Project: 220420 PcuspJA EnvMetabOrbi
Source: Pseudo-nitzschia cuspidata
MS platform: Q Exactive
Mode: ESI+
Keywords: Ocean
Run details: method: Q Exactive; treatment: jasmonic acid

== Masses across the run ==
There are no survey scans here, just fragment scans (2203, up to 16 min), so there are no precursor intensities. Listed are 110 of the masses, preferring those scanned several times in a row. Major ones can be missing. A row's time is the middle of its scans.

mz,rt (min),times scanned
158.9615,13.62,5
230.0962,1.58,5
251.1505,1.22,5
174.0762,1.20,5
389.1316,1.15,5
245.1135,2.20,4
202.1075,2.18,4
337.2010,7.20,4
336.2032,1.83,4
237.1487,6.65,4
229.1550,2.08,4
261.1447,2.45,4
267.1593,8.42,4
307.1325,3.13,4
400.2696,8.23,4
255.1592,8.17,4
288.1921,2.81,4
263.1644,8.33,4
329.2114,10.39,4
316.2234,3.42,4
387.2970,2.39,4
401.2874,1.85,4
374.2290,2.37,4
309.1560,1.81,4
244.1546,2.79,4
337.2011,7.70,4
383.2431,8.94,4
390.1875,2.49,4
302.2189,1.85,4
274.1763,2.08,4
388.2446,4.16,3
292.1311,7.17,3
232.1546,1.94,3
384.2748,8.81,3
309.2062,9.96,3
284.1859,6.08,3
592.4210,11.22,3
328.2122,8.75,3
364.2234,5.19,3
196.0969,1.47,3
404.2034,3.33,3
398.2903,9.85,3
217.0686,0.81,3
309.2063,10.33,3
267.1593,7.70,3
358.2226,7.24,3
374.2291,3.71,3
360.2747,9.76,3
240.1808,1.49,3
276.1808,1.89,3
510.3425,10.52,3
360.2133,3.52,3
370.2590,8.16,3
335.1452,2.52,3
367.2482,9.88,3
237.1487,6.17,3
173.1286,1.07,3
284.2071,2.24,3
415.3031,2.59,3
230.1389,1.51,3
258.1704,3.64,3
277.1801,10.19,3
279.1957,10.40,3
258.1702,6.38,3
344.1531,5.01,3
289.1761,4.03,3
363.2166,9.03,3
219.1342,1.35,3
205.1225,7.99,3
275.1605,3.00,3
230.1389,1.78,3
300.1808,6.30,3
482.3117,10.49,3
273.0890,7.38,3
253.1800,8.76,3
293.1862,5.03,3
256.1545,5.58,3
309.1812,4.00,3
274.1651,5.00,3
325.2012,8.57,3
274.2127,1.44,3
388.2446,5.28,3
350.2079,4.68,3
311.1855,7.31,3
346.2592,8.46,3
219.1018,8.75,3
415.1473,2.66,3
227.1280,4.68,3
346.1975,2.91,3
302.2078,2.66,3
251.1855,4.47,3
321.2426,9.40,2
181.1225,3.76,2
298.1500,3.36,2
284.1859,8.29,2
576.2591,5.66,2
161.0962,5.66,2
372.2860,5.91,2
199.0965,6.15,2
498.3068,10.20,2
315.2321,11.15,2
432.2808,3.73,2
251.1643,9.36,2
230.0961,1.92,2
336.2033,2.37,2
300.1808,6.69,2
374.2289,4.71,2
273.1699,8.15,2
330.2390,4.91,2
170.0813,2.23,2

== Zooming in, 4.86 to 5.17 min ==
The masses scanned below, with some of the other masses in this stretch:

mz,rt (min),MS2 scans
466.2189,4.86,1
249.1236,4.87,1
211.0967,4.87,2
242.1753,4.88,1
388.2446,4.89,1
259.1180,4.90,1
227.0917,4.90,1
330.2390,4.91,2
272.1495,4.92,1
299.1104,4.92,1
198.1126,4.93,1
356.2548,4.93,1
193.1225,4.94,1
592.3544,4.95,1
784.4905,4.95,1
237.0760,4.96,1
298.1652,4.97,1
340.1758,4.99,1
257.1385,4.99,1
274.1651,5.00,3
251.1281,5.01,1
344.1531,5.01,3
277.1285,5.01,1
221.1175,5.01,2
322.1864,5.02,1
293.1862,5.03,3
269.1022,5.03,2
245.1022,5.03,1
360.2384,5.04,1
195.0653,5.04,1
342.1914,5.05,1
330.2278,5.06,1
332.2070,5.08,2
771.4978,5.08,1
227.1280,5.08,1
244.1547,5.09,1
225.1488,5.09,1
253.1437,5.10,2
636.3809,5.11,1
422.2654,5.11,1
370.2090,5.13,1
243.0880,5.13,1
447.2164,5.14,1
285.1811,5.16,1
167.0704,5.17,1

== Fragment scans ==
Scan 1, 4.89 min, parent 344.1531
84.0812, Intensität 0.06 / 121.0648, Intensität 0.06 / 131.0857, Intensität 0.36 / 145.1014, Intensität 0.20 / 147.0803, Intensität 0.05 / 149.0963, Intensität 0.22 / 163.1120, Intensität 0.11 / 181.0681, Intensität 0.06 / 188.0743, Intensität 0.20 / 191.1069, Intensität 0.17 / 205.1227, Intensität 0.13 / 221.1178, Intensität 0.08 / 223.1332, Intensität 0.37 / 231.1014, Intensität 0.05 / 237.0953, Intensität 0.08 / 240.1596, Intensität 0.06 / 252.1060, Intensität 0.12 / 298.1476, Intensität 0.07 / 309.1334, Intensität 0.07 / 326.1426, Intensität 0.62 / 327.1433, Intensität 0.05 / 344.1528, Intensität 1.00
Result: Ion C16H26NO5S+, likely [M+H]+ of C16H25NO5S; structure open. Confidence 0.86.
Assigned peaks: 84.0812: C5H10N+; 121.0648: C8H9O+; 131.0857: C10H11+; 145.1014: C11H13+ (loss of C5H13NO5S); 147.0803: C10H11O+ (loss of C6H15NO4S); 149.0963: C10H13O+ (loss of C6H13NO4S); 163.1120: C11H15O+ (loss of C5H11NO4S); 181.0681: C10H13OS+ (loss of C6H13NO4); 188.0743: C8H14NO2S+ (loss of C8H12O3); 191.1069: C12H15O2+ (loss of C4H11NO3S); 205.1227: C13H17O2+ (loss of C3H9NO3S); 221.1178: C13H17O3+ (loss of C3H9NO2S); 223.1332: C13H19O3+ (loss of C3H7NO2S); 231.1014: C14H15O3+; 237.0953: C13H17O2S+ (loss of C3H9NO3); 240.1596: C13H22NO3+ (loss of C3H4O2S); 252.1060: C13H18NO2S+ (loss of C3H8O3); 298.1476: C15H24NO3S+ (loss of CH2O2); 326.1426: C16H24NO4S+ (loss of H2O); 344.1528: precursor

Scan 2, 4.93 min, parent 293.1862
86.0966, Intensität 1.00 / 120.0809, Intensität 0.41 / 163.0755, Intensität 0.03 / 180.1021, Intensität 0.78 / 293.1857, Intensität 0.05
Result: Likely COC(=O)C(Cc1ccccc1)NC(=O)C(N)CC(C)C or a close isomer (C16H24N2O3, [M+H]+). Confidence 0.70. Likely class: Carboxylic acids and derivatives.
Assigned peaks: 86.0966: C5H12N+; 120.0809: C8H10N+ (loss of C8H15NO3); 180.1021: C10H14NO2+ (loss of C6H11NO); 293.1857: precursor

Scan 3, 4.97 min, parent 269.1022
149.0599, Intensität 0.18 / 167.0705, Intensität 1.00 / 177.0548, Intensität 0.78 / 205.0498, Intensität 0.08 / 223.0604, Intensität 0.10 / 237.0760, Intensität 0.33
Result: Ion C13H17O6+, likely [M+H]+ of C13H16O6; structure open. Confidence 0.85.
Assigned peaks: 149.0599: C9H9O2+ (loss of C4H8O4); 167.0705: C9H11O3+ (loss of C4H6O3); 177.0548: C10H9O3+ (loss of C3H8O3); 205.0498: C11H9O4+; 223.0604: C11H11O5+ (loss of C2H6O); 237.0760: C12H13O5+ (loss of CH4O)

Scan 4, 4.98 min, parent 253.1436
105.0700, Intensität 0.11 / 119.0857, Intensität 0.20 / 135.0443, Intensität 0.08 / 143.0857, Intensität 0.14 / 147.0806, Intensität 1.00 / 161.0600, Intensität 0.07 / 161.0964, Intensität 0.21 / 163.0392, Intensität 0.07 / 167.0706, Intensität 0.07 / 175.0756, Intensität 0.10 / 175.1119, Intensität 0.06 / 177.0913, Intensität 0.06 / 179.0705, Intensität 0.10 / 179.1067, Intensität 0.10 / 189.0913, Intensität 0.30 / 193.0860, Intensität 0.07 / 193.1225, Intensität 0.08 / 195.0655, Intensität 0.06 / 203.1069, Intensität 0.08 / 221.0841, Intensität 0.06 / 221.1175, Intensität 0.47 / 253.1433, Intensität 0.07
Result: Composition C14H21O4+; not identified further. Confidence 1.00.
Assigned peaks: 105.0700: C8H9+ (loss of C6H12O4); 119.0857: C9H11+ (loss of C5H10O4); 135.0443: C8H7O2+ (loss of C6H14O2); 143.0857: C11H11+; 147.0806: C10H11O+ (loss of C4H10O3); 161.0964: C11H13O+ (loss of C3H8O3); 167.0706: C9H11O3+ (loss of C5H10O); 175.0756: C11H11O2+; 175.1119: C12H15O+ (loss of C2H6O3); 177.0913: C11H13O2+ (loss of C3H8O2); 179.0705: C10H11O3+ (loss of C4H10O); 179.1067: C11H15O2+ (loss of C3H6O2); 189.0913: C12H13O2+; 193.0860: C11H13O3+ (loss of C3H8O); 193.1225: C12H17O2+ (loss of C2H4O2); 195.0655: C10H11O4+ (loss of C4H10); 203.1069: C13H15O2+; 221.1175: C13H17O3+ (loss of CH4O); 253.1433: precursor

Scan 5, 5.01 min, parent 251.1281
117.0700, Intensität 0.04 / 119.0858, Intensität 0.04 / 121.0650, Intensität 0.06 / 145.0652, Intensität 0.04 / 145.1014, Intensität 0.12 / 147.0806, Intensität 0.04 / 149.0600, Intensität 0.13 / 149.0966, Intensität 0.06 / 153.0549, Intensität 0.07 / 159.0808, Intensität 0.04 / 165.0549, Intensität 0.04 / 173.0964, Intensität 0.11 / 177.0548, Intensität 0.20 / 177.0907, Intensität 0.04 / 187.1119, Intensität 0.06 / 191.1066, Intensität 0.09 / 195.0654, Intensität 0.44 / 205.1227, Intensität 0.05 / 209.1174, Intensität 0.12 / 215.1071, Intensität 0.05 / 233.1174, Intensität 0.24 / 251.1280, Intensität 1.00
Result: Ion C14H19O4+, likely [M+H]+ of C14H18O4; structure open. Confidence 0.93.
Assigned peaks: 117.0700: C9H9+ (loss of C5H10O4); 119.0858: C9H11+ (loss of C5H8O4); 121.0650: C8H9O+ (loss of C6H10O3); 145.0652: C10H9O+ (loss of C4H10O3); 145.1014: C11H13+ (loss of C3H6O4); 147.0806: C10H11O+ (loss of C4H8O3); 149.0600: C9H9O2+ (loss of C5H10O2); 149.0966: C10H13O+ (loss of C4H6O3); 153.0549: C8H9O3+ (loss of C6H10O); 159.0808: C11H11O+ (loss of C3H8O3); 165.0549: C9H9O3+ (loss of C5H10O); 173.0964: C12H13O+ (loss of C2H6O3); 177.0548: C10H9O3+ (loss of C4H10O); 177.0907: C11H13O2+ (loss of C3H6O2); 187.1119: C13H15O+ (loss of CH2O2 + H2O); 191.1066: C12H15O2+ (loss of C2H4O2); 195.0654: C10H11O4+ (loss of C4H8); 205.1227: C13H17O2+ (loss of CH2O2); 209.1174: C12H17O3+ (loss of C2H2O); 215.1071: C14H15O2+ (loss of 2 H2O); 233.1174: C14H17O3+ (loss of H2O); 251.1280: precursor

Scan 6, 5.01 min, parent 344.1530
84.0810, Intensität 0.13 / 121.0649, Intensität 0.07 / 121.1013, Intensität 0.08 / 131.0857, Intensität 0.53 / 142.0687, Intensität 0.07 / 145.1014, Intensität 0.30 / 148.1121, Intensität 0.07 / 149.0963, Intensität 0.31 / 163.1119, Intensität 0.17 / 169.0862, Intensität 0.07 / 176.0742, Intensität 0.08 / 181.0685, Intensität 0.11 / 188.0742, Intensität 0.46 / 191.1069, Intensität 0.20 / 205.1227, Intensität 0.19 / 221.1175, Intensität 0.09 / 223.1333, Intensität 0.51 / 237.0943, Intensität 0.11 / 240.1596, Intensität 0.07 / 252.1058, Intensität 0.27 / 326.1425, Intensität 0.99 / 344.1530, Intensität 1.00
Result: Composition C16H26NO5S+; not identified further. Confidence 0.97.
Assigned peaks: 84.0810: C5H10N+; 121.0649: C8H9O+; 131.0857: C10H11+; 142.0687: C7H12NS+; 145.1014: C11H13+ (loss of C5H13NO5S); 148.1121: C10H14N+ (loss of C6H12O5S); 149.0963: C10H13O+ (loss of C6H13NO4S); 163.1119: C11H15O+ (loss of C5H11NO4S); 169.0862: C9H13O3+ (loss of C7H13NO2S); 176.0742: C7H14NO2S+ (loss of C9H12O3); 181.0685: C10H13OS+ (loss of C6H13NO4); 188.0742: C8H14NO2S+ (loss of C8H12O3); 191.1069: C12H15O2+ (loss of C4H11NO3S); 205.1227: C13H17O2+ (loss of C3H9NO3S); 221.1175: C13H17O3+ (loss of C3H9NO2S); 223.1333: C13H19O3+ (loss of C3H7NO2S); 237.0943: C13H17O2S+ (loss of C3H9NO3); 240.1596: C13H22NO3+ (loss of C3H4O2S); 252.1058: C13H18NO2S+ (loss of C3H8O3); 326.1425: C16H24NO4S+ (loss of H2O); 344.1530: precursor

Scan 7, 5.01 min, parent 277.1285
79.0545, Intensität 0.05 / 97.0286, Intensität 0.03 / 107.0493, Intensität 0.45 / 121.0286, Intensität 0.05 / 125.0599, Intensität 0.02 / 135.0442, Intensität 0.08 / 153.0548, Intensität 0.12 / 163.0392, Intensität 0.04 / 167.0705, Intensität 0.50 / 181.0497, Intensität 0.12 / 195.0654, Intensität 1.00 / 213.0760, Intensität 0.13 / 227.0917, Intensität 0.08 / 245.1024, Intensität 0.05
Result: Ion C12H21O7+, likely [M+H]+ of C12H20O7; structure open. Confidence 0.99.
Assigned peaks: 79.0545: C6H7+ (loss of C6H14O7); 107.0493: C7H7O+; 121.0286: C7H5O2+; 135.0442: C8H7O2+; 167.0705: C9H11O3+; 181.0497: C9H9O4+; 195.0654: C10H11O4+; 213.0760: C10H13O5+; 227.0917: C11H15O5+; 245.1024: C11H17O6+ (loss of CH4O)

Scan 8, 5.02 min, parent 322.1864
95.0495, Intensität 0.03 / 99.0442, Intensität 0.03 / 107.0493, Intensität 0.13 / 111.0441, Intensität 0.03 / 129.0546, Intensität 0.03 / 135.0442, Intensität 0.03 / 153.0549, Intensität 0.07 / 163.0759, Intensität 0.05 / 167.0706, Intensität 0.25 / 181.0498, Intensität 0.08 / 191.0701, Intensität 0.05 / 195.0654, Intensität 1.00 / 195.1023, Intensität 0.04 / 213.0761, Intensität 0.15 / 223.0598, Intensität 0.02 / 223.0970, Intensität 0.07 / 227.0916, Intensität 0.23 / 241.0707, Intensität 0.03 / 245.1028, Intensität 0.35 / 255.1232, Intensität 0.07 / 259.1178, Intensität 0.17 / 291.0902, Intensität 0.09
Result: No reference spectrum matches. No formula scored well. Fragments with one fitting formula: 107.0493 C7H7O+.

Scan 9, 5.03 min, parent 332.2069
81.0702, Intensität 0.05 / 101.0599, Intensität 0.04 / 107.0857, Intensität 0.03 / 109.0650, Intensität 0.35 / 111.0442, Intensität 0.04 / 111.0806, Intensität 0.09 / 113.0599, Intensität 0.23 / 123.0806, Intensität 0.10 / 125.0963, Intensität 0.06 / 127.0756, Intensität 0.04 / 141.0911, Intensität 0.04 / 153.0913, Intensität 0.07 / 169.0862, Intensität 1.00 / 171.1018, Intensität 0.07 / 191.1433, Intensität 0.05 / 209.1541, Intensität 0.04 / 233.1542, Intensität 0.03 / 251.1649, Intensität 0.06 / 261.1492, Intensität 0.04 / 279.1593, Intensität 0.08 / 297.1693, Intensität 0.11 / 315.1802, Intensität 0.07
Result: Ion C16H30NO6+, likely [M+NH4]+ of C16H26O6; structure open. Confidence 0.96.
Assigned peaks: 81.0702: C6H9+; 109.0650: C7H9O+; 111.0442: C6H7O2+; 111.0806: C7H11O+; 113.0599: C6H9O2+; 125.0963: C8H13O+; 141.0911: C8H13O2+ (loss of C8H17NO4); 153.0913: C9H13O2+ (loss of C7H17NO4); 169.0862: C9H13O3+ (loss of C7H17NO3); 171.1018: C9H15O3+ (loss of C7H15NO3); 191.1433: C13H19O+; 251.1649: C15H23O3+; 279.1593: C16H23O4+ (loss of 2 H2O + NH3); 297.1693: C16H25O5+ (loss of H2O + NH3); 315.1802: C16H27O6+ (loss of NH3)

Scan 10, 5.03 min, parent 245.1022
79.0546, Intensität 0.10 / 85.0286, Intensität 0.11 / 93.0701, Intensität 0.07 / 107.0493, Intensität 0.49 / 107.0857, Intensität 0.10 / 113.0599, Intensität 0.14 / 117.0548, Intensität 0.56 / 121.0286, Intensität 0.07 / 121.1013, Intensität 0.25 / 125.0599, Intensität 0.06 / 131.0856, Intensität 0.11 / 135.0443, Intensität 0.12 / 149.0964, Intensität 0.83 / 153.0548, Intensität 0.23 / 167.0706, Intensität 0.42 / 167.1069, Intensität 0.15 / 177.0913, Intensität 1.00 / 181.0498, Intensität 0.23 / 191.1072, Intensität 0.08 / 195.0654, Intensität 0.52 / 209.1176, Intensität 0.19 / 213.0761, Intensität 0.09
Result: Ion C11H17O6+, likely [M+H]+ of C11H16O6; structure open. Confidence 0.86.
Assigned peaks: 79.0546: C6H7+ (loss of C5H10O6); 85.0286: C4H5O2+ (loss of C7H12O4); 93.0701: C7H9+ (loss of C4H8O6); 107.0493: C7H7O+ (loss of C4H10O5); 107.0857: C8H11+ (loss of C3H6O6); 113.0599: C6H9O2+ (loss of C5H8O4); 117.0548: C5H9O3+ (loss of C6H8O3); 121.0286: C7H5O2+; 125.0599: C7H9O2+ (loss of C4H8O4); 131.0856: C10H11+; 135.0443: C8H7O2+; 149.0964: C10H13O+ (loss of CH4O5); 153.0548: C8H9O3+ (loss of C3H8O3); 167.0706: C9H11O3+ (loss of C2H6O3); 167.1069: C10H15O2+ (loss of CH2O4); 181.0498: C9H9O4+; 195.0654: C10H11O4+; 213.0761: C10H13O5+ (loss of CH4O)

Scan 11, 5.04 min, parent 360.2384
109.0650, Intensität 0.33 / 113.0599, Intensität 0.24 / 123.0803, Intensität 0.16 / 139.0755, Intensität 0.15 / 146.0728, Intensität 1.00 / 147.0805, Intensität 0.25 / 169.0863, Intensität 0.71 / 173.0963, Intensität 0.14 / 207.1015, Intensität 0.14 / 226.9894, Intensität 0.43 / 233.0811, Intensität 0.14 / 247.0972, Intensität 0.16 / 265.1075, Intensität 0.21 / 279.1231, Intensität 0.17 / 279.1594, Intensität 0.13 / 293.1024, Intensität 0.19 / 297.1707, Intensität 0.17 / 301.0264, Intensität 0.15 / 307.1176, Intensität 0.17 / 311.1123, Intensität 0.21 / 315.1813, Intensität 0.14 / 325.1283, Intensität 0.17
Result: Ion C18H34NO6+, likely [M+NH4]+ of C18H30O6; structure open. A better scan would help confirm this. Confidence 0.88.
Assigned peaks: 109.0650: C7H9O+; 113.0599: C6H9O2+; 139.0755: C8H11O2+; 146.0728: C10H10O+•; 147.0805: C10H11O+; 169.0863: C9H13O3+ (loss of C9H21NO3); 173.0963: C12H13O+; 279.1594: C16H23O4+; 297.1707: C16H25O5+; 315.1813: C16H27O6+ (loss of C2H7N)

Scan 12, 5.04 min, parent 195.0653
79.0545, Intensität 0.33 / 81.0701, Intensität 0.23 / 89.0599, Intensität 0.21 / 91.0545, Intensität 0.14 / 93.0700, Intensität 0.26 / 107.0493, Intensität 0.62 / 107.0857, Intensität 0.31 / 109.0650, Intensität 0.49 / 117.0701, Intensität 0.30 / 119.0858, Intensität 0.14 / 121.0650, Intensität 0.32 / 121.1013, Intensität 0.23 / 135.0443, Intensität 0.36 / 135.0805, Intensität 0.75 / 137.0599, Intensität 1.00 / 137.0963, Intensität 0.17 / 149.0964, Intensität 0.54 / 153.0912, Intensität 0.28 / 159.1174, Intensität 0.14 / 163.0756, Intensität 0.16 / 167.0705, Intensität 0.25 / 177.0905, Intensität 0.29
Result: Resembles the [M+H-H2O]+ spectrum of Genipin (COC(=O)C1=COC(O)C2C(CO)=CCC12, m/z 209.0808); the precursor differs by -CH2. That gives C10H11O4+. The scaffold is a hypothesis.
Assigned peaks: 91.0545: C7H7+ (loss of C3H4O4); 93.0700: C7H9+ (loss of C3H2O4); 107.0493: C7H7O+ (loss of C3H4O3); 107.0857: C8H11+ (loss of C2O4); 109.0650: C7H9O+ (loss of C3H2O3); 117.0701: C9H9+ (loss of CH2O4); 121.0650: C8H9O+ (loss of C2H2O3); 135.0443: C8H7O2+ (loss of C2H4O2); 137.0599: C8H9O2+ (loss of C2H2O2); 167.0705: C9H11O3+ (loss of CO)

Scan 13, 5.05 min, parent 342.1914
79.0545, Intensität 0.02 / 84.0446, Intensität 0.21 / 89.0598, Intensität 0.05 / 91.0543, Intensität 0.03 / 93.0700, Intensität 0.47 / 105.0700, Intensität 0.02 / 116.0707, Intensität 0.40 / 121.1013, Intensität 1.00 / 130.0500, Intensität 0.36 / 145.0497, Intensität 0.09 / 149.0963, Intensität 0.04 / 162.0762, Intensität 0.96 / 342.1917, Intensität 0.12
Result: Composition C17H28NO6+; not identified further. Confidence 0.97.
Assigned peaks: 84.0446: C4H6NO+; 89.0598: C4H9O2+; 93.0700: C7H9+; 116.0707: C5H10NO2+; 130.0500: C5H8NO3+; 145.0497: C6H9O4+ (loss of C11H19NO2); 149.0963: C10H13O+ (loss of C7H15NO5); 162.0762: C6H12NO4+ (loss of C11H16O2); 342.1917: precursor

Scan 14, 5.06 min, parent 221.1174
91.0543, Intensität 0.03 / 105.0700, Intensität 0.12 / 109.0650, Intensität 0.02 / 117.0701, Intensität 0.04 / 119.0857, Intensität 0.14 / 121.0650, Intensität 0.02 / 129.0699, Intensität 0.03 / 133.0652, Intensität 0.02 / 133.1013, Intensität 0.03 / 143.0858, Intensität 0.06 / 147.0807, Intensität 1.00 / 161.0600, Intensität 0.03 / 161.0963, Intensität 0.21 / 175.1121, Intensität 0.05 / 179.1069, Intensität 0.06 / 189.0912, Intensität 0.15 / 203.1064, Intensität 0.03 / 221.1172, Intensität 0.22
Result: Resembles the [M+H-H2O]+ spectrum of Methyl jasmonate (CCC=CCC1C(=O)CCC1CC(=O)OC, m/z 207.1380); the precursor differs by +O -H2. That gives C13H17O3+. Reads as CH2 oxidized to a carbonyl. The scaffold is a hypothesis.
Assigned peaks: 91.0543: C7H7+ (loss of C6H10O3); 105.0700: C8H9+ (loss of C5H8O3); 119.0857: C9H11+ (loss of C4H6O3); 121.0650: C8H9O+ (loss of C5H8O2); 129.0699: C10H9+ (loss of C3H8O3); 133.0652: C9H9O+ (loss of C4H8O2); 147.0807: C10H11O+ (loss of C3H6O2); 161.0963: C11H13O+ (loss of C2H4O2); 175.1121: C12H15O+ (loss of CH2O2); 179.1069: C11H15O2+ (loss of C2H2O); 189.0912: C12H13O2+ (loss of CH4O); 203.1064: C13H15O2+ (loss of H2O); 221.1172: precursor

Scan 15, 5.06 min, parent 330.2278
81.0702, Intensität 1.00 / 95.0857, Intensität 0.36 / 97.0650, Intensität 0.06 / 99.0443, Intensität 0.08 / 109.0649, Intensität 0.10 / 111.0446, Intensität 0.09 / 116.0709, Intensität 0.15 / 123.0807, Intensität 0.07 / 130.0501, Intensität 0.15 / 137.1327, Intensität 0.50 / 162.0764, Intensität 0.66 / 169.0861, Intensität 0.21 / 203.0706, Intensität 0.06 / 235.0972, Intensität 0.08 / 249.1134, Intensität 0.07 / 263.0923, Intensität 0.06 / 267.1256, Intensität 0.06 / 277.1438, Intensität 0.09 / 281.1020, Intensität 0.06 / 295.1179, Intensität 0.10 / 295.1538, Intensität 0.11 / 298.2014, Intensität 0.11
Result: Ion C17H32NO5+, likely [M+H]+ of C17H31NO5; structure open. Confidence 0.70.
Assigned peaks: 81.0702: C6H9+; 95.0857: C7H11+; 97.0650: C6H9O+; 99.0443: C5H7O2+; 109.0649: C7H9O+; 111.0446: C6H7O2+; 116.0709: C5H10NO2+; 130.0501: C5H8NO3+; 137.1327: C10H17+ (loss of C7H15NO5); 162.0764: C6H12NO4+ (loss of C11H20O); 169.0861: C9H13O3+ (loss of C8H19NO2); 298.2014: C16H28NO4+ (loss of CH4O)

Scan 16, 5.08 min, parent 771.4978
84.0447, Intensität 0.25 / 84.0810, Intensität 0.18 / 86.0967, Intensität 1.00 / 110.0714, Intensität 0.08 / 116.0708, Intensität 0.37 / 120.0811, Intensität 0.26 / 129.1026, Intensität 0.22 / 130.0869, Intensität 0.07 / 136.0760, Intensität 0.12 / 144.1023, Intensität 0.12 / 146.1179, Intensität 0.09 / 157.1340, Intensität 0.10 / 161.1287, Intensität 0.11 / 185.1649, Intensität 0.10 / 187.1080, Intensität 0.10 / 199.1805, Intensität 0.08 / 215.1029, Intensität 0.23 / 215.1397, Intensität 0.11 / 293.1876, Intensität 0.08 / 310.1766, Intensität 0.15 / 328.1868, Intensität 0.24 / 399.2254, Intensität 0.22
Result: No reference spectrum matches. No formula scored well. Fragments with one fitting formula: 161.1287 C7H17N2O2+, 157.1340 C8H17N2O+, 146.1179 C7H16NO2+, 144.1023 C7H14NO2+, 136.0760 C8H10NO+, 129.1026 C6H13N2O+, 120.0811 C8H10N+, 116.0708 C5H10NO2+, 110.0714 C5H8N3+, 86.0967 C5H12N+, 84.0810 C5H10N+, 84.0447 C4H6NO+.

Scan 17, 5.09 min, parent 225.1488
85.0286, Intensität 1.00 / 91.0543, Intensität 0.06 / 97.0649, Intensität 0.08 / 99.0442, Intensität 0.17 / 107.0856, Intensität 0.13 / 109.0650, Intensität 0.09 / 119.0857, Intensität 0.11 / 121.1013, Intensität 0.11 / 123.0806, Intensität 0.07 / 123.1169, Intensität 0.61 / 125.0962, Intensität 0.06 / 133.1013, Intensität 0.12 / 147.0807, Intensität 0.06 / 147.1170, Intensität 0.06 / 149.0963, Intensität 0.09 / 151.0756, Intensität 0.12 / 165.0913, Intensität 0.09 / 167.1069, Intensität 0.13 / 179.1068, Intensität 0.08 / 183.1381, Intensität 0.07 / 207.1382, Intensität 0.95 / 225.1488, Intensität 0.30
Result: Composition C13H21O3+; not identified further. Confidence 1.00.
Assigned peaks: 85.0286: C4H5O2+ (loss of C9H16O); 91.0543: C7H7+ (loss of C6H14O3); 97.0649: C6H9O+ (loss of C7H12O2); 99.0442: C5H7O2+ (loss of C8H14O); 107.0856: C8H11+ (loss of C5H10O3); 109.0650: C7H9O+ (loss of C6H12O2); 119.0857: C9H11+ (loss of C4H10O3); 123.1169: C9H15+ (loss of C4H6O3); 125.0962: C8H13O+ (loss of C5H8O2); 147.0807: C10H11O+; 147.1170: C11H15+ (loss of C2H6O3); 149.0963: C10H13O+ (loss of C3H8O2); 151.0756: C9H11O2+ (loss of C4H10O); 165.0913: C10H13O2+ (loss of C3H8O); 167.1069: C10H15O2+ (loss of C3H6O); 179.1068: C11H15O2+ (loss of C2H6O); 183.1381: C11H19O2+ (loss of C2H2O); 207.1382: C13H19O2+ (loss of H2O); 225.1488: precursor

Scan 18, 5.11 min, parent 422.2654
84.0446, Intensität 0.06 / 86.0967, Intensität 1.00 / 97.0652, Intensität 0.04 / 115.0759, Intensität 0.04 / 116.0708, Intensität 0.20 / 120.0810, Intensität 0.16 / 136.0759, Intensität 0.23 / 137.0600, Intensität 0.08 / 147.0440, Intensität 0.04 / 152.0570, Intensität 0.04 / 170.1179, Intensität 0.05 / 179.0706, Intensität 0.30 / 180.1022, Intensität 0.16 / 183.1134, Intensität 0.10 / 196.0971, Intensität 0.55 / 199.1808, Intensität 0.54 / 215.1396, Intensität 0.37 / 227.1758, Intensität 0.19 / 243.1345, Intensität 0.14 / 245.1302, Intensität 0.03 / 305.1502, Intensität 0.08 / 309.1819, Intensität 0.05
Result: Ion C22H36N3O5+, likely [M+H]+ of C22H35N3O5; structure open. Confidence 0.96. Likely class: Polypeptides.
Assigned peaks: 84.0446: C4H6NO+; 86.0967: C5H12N+; 116.0708: C5H10NO2+; 120.0810: C8H10N+; 136.0759: C8H10NO+; 137.0600: C8H9O2+; 170.1179: C9H16NO2+; 179.0706: C10H11O3+; 180.1022: C10H14NO2+; 183.1134: C9H15N2O2+; 196.0971: C10H14NO3+; 199.1808: C11H23N2O+; 215.1396: C10H19N2O3+; 227.1758: C12H23N2O2+ (loss of C10H13NO3); 243.1345: C11H19N2O4+ (loss of C11H17NO); 305.1502: C16H21N2O4+ (loss of C6H15NO); 309.1819: C16H25N2O4+ (loss of C6H11NO)

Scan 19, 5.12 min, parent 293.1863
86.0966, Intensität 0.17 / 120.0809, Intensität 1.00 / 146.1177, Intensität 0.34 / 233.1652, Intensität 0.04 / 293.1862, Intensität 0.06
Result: Ion C16H25N2O3+, likely [M+H]+ of C16H24N2O3; structure open. Confidence 1.00. Likely class: Carboxylic acids and derivatives.
Assigned peaks: 86.0966: C5H12N+; 120.0809: C8H10N+ (loss of C8H15NO3); 146.1177: C7H16NO2+ (loss of C9H9NO); 293.1862: precursor
Possible structures for C16H24N2O3 [M+H]+ (probability): COC(=O)C(CC(C)C)NC(=O)C(N)Cc1ccccc1: 0.46; COC(=O)C(Cc1ccccc1)NC(=O)C(N)CC(C)C: 0.07; CCC(C)C(NC(=O)C(N)Cc1ccccc1)C(=O)OC (in silico): 0.03; not listed: 0.44

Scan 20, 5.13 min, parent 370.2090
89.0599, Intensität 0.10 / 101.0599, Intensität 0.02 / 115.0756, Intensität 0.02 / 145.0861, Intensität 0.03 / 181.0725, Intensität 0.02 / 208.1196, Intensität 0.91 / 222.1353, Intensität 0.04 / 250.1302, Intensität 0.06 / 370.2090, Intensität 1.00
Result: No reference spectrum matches. No formula scored well. Fragments with one fitting formula: 89.0599 C4H9O2+.

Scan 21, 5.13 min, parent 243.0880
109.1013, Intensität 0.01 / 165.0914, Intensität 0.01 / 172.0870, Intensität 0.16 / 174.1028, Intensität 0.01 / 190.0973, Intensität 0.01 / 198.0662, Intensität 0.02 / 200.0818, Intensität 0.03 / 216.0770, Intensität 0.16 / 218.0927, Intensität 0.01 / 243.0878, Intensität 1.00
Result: C12H10N4O2, seen as [M+H]+. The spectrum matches lumichrome, Oc1nc(O)c2nc3cc(C)c(C)cc3nc2n1 (MSI level 2).
Assigned peaks: 172.0870: C10H10N3+ (loss of C2HNO2); 198.0662: C11H8N3O+ (loss of CH3NO); 200.0818: C11H10N3O+ (loss of HNCO); 216.0770: C11H10N3O2+ (loss of HCN); 243.0878: precursor

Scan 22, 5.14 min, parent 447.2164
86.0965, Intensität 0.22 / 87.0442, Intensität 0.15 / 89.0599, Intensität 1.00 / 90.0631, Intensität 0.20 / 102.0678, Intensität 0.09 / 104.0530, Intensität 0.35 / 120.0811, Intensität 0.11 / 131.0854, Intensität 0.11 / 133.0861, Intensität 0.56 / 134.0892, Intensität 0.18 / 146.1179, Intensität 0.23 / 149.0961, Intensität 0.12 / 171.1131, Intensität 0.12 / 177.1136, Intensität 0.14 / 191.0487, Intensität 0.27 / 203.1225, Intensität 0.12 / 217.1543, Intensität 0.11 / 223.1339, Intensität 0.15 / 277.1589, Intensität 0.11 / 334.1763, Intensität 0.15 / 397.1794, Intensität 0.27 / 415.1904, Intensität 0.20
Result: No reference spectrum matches. No formula scored well. Neutral losses: CH4O to 415.1904. Fragments with one fitting formula: 171.1131 C8H15N2O2+, 149.0961 C10H13O+, 146.1179 C7H16NO2+, 131.0854 C10H11+, 120.0811 C8H10N+, 89.0599 C4H9O2+, 87.0442 C4H7O2+, 86.0965 C5H12N+.

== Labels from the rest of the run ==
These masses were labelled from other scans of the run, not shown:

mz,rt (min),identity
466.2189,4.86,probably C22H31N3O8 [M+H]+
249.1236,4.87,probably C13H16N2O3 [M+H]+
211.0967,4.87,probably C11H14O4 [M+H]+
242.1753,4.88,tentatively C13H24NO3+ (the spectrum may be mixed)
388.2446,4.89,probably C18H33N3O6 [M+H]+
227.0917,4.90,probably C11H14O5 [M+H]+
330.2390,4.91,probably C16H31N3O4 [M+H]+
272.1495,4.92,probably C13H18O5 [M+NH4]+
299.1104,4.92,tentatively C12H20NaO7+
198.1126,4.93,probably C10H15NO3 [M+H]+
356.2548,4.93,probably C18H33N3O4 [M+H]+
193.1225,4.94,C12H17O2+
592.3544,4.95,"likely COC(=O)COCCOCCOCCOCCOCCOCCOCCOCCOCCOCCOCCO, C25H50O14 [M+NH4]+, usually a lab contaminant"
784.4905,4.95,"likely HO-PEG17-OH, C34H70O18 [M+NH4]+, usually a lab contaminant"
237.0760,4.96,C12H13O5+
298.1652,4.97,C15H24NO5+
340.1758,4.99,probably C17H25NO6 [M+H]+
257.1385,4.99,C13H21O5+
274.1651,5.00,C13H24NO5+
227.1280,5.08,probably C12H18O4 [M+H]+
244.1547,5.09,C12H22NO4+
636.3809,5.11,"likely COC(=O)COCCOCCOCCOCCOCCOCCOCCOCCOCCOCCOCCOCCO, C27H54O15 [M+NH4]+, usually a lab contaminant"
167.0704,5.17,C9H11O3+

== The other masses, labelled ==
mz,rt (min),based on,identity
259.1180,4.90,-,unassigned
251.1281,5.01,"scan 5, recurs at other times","probably C14H18O4 [M+H]+ (perhaps background, or a peak's tail)"
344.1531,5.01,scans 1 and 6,probably C16H25NO5S [M+H]+
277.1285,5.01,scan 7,probably C12H20O7 [M+H]+
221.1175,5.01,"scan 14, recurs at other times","C13H17O3+ (perhaps background, or a peak's tail)"
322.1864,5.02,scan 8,unassigned
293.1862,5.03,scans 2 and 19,"likely COC(=O)C(Cc1ccccc1)NC(=O)C(N)CC(C)C or an isomer, C16H24N2O3 [M+H]+"
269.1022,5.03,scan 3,probably C13H16O6 [M+H]+
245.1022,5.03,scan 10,probably C11H16O6 [M+H]+
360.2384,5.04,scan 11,probably C18H30O6 [M+NH4]+
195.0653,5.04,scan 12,C10H11O4+
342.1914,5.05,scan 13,C17H28NO6+
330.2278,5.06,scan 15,probably C17H31NO5 [M+H]+
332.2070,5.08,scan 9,probably C16H26O6 [M+NH4]+
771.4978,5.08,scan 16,unassigned
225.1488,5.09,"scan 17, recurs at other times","C13H21O3+ (perhaps background, or a peak's tail)"
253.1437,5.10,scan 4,C14H21O4+
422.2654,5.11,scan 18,probably C22H35N3O5 [M+H]+
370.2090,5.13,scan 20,unassigned
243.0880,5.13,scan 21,"putatively lumichrome, C12H10N4O2 [M+H]+"
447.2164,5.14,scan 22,unassigned
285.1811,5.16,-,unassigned